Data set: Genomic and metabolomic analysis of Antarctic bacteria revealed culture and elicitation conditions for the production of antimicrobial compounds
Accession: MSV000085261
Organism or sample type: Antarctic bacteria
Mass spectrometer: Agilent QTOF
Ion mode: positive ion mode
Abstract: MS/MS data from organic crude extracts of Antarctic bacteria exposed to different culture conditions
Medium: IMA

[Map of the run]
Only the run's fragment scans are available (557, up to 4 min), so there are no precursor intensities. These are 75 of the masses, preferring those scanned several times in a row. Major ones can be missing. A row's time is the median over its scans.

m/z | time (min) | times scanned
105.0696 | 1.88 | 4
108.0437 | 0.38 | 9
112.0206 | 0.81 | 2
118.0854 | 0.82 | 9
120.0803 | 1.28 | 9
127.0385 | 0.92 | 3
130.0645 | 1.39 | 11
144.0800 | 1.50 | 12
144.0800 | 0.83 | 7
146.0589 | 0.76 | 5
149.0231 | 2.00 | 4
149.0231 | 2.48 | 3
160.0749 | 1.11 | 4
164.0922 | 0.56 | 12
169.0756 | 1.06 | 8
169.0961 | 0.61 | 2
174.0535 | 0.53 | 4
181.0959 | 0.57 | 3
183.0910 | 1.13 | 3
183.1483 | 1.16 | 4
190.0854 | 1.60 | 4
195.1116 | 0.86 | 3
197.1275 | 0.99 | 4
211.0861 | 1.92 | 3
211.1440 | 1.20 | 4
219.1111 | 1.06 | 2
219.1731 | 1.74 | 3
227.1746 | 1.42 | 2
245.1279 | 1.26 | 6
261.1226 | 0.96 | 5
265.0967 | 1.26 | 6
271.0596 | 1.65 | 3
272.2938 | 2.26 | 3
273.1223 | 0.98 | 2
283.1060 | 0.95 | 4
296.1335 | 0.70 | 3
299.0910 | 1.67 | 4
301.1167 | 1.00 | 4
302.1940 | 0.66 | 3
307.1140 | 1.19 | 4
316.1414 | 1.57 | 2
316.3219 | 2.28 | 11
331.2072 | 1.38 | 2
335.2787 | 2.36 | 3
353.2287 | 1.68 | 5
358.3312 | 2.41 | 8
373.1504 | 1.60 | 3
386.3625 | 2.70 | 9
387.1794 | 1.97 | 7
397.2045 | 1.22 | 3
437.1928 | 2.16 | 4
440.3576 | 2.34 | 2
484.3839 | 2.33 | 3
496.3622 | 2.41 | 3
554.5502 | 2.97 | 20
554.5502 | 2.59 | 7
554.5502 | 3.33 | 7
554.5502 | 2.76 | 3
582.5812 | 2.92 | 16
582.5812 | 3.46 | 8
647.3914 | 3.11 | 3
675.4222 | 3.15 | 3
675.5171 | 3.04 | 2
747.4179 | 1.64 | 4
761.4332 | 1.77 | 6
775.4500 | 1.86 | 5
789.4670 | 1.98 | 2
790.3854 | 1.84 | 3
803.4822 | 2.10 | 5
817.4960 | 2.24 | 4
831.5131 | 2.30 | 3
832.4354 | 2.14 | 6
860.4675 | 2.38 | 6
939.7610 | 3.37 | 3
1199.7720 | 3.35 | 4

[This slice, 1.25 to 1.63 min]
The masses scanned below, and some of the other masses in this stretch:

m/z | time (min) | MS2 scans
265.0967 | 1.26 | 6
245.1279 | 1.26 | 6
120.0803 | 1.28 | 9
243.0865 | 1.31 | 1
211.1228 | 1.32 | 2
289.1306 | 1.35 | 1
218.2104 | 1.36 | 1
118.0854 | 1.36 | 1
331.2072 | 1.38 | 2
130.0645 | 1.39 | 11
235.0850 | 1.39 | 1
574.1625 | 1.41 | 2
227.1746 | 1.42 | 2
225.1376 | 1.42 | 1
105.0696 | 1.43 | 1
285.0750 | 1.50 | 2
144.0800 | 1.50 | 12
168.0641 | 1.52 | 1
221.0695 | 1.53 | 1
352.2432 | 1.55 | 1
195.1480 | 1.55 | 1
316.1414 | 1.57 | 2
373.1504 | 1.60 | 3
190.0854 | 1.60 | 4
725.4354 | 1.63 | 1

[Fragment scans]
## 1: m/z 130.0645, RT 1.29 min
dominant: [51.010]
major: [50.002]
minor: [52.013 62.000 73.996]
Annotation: Likely Quinoline, c1ccc2ncccc2c1 (C9H7N, [M+H]+).
Ranked candidates for C9H7N [M+H]+: Quinoline, c1ccc2ncccc2c1 74% | Isoquinoline, c1ccc2cnccc2c1 6% | something else 20%
Peaks: 50.002: C3N+ loss of C6H8

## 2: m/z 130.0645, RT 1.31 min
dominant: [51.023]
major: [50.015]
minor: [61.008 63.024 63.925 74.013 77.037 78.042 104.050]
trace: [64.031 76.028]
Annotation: C9H7N, seen as [M+H]+. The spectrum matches Quinoline, c12ccccc1nccc2 (MSI level 2). No standard was run, so an isomer is possible.
Peaks: 51.023: C4H3+ loss of C5H5N | 63.024: C5H3+ loss of C4H5N | 77.037: C6H5+ phenyl

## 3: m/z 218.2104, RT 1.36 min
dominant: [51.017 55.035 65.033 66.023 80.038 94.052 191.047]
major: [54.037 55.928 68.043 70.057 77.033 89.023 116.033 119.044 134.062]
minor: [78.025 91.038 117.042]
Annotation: Ion formula probably C12H28NO2+. A better scan would help confirm this. Some main peaks are unassigned, so the spectrum may be mixed.

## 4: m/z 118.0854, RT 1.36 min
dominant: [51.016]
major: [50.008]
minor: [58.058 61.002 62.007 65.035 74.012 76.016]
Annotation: Composition C5H12NO2+; not identified further. A better scan would help confirm this. Some main peaks are unassigned, so the spectrum may be mixed.

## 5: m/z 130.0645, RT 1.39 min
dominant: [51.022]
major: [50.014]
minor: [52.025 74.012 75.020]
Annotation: Neutral formula C9H7N ([M+H]+); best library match Quinoline, SMILES c1ccc2ncccc2c1. Isomers are not excluded.
Peaks: 51.022: C4H3+ loss of C5H5N

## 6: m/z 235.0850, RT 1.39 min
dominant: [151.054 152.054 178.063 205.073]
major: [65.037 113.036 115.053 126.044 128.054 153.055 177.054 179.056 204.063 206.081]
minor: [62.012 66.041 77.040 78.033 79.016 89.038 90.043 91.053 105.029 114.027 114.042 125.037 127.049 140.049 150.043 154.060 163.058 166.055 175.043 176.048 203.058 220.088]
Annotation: Tentatively 1,3-Diphenylurea, O=C(Nc1ccccc1)Nc1ccccc1 or a related isomer (C13H12N2O, [M+Na]+). A better scan would help confirm this.
Ranked candidates for C13H12N2O [M+Na]+: 1,3-Diphenylurea, O=C(Nc1ccccc1)Nc1ccccc1 36% | 2-[(E)-(phenylhydrazinylidene)methyl]phenol, Oc1ccccc1C=NNc1ccccc1 10% | something else 54%
Peaks: 78.033: C5H4N+ loss of C8H8NNaO | 89.038: C7H5+ loss of C6H7N2NaO | 140.049: C10H6N+ loss of C3H6NNaO | 151.054: C12H7+ loss of CH5N2NaO | 178.063: C11H9NNa+ loss of C2H3NO | 179.056: C10H8N2Na+ loss of C3H4O | 203.058: C12H8N2Na+ loss of CH4O | 205.073: C12H10N2Na+ loss of CH2O

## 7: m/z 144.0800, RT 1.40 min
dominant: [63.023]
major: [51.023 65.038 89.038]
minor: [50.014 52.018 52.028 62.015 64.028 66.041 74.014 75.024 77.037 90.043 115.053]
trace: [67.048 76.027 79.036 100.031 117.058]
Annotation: Composition C10H10N+; not identified further.
Peaks: 51.023: C4H3+ loss of C6H7N | 52.018: C3H2N+ loss of C7H8 | 63.023: C5H3+ loss of C5H7N | 65.038: C5H5+ loss of C5H5N | 77.037: C6H5+ loss of C4H5N | 89.038: C7H5+ loss of C3H5N | 115.053: C9H7+ loss of CH3N

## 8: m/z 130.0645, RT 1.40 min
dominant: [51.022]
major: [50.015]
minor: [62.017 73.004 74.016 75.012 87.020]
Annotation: [M+H]+ of C9H7N. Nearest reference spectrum Quinoline, c1ccc2ncccc2c1; the fit is partial, so an isomer is as likely.
Peaks: 51.022: C4H3+ loss of C5H5N

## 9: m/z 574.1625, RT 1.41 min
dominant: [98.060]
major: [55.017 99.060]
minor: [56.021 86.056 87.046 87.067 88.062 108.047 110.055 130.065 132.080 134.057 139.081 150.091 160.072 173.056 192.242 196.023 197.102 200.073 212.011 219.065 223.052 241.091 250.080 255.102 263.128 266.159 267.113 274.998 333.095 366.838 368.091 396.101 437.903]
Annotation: Fragments with one fitting formula: 132.080 C9H10N+, 130.065 C9H8N+, 55.017 C3H3O+.

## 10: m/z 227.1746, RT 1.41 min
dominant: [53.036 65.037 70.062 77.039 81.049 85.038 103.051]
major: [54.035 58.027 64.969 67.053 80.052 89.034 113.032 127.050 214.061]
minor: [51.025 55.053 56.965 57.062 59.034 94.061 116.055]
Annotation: Ion formula probably C12H23N2O2+. A better scan would help confirm this.
Ranked candidates for C12H22N2O2 [M+H]+: 1-N,2-N-bis(prop-2-enoxy)cyclohexane-1,2-diamine, C=CCONC1CCCCC1NOCC=C 10% | CC(=NOCC(O)CNC(C)(C)C)C1C=C1 (in silico) 8% | something else 82%
Peaks: 54.035: C3H4N+ loss of C9H19NO2 | 55.053: C4H7+ loss of C8H16N2O2 | 58.027: C2H4NO+ loss of C10H19NO | 65.037: C5H5+ loss of C7H18N2O2 | 67.053: C5H7+ loss of C7H16N2O2 | 77.039: C6H5+ | 85.038: C3H5N2O+ loss of C9H18O | 89.034: C2H5N2O2+ loss of C10H18 | 103.051: C3H7N2O2+ loss of C9H16 | 127.050: C5H7N2O2+ loss of C7H16

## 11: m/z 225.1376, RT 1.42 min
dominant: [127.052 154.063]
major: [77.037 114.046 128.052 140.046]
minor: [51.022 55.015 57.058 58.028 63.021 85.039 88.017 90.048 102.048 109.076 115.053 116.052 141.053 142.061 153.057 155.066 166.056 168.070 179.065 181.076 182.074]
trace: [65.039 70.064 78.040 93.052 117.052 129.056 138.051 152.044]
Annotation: Composition C15H17N2+; not identified further. A better scan would help confirm this. Some main peaks are unassigned, so the spectrum may be mixed.

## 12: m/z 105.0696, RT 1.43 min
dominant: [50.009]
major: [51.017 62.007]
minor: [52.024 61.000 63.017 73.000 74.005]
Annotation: Composition C8H9+; not identified further. Some main peaks are unassigned, so the spectrum may be mixed.

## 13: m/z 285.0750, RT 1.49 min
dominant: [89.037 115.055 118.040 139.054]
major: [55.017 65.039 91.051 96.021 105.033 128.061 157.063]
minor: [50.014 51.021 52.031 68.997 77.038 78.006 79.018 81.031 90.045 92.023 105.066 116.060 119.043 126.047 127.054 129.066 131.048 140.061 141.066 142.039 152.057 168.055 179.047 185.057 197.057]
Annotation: Likely formula C16H12O5 ([M+H]+, ion C16H13O5+).
Ranked candidates for C16H12O5 [M+H]+: Glycitein, COc1cc2c(=O)c(-c3ccc(O)cc3)coc2cc1O 27% | something else 73%
Peaks: 51.021: C4H3+ | 55.017: C3H3O+ | 65.039: C5H5+ | 68.997: C3HO2+ | 77.038: C6H5+ | 79.018: C5H3O+ | 89.037: C7H5+ loss of C9H8O5 | 105.033: C7H5O+ loss of C9H8O4 | 115.055: C9H7+ loss of C7H6O5 | 127.054: C10H7+ loss of C6H6O5 | 131.048: C9H7O+ loss of C7H6O4 | 139.054: C11H7+ loss of C5H6O5 | 157.063: C11H9O+ loss of C5H4O4 | 179.047: C13H7O+ loss of C3H6O4

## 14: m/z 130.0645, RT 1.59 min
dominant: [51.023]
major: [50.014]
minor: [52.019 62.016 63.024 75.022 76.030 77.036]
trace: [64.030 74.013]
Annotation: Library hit: Quinoline; C9H7N; [M+H]+; c1ccc2ncccc2c1.
Peaks: 51.023: C4H3+ loss of C5H5N | 63.024: C5H3+ loss of C4H5N

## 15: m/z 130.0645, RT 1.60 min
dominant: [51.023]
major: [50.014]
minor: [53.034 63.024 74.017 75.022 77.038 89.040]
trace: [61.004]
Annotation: Putatively Quinoline (C9H7N, [M+H]+): c1cnc2ccccc2c1.
Peaks: 51.023: C4H3+ loss of C5H5N | 63.024: C5H3+ loss of C4H5N | 77.038: C6H5+ phenyl

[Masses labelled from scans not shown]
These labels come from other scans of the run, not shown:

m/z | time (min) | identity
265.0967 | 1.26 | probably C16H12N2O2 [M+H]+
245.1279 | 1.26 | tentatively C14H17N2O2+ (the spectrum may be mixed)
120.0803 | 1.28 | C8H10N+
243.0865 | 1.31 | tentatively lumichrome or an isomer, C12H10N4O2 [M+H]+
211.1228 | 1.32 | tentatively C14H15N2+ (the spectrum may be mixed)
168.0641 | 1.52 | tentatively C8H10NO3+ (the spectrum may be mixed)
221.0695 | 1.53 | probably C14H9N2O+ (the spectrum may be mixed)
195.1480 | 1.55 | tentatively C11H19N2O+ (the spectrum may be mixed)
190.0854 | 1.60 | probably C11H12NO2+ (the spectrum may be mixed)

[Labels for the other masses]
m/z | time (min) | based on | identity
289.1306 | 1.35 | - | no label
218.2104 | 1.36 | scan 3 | tentatively C12H28NO2+ (the spectrum may be mixed)
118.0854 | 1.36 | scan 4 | probably C5H12NO2+ (the spectrum may be mixed)
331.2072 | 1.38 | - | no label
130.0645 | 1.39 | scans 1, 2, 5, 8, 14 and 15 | likely Quinoline, C9H7N [M+H]+
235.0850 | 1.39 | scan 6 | tentatively 1,3-Diphenylurea or an isomer, C13H12N2O [M+Na]+, usually a lab contaminant
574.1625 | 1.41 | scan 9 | no label
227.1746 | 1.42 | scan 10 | tentatively C12H23N2O2+
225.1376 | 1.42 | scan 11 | probably C15H17N2+ (the spectrum may be mixed)
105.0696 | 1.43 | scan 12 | probably C8H9+ (the spectrum may be mixed)
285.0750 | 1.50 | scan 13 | probably C16H12O5 [M+H]+
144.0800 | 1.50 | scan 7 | C10H10N+
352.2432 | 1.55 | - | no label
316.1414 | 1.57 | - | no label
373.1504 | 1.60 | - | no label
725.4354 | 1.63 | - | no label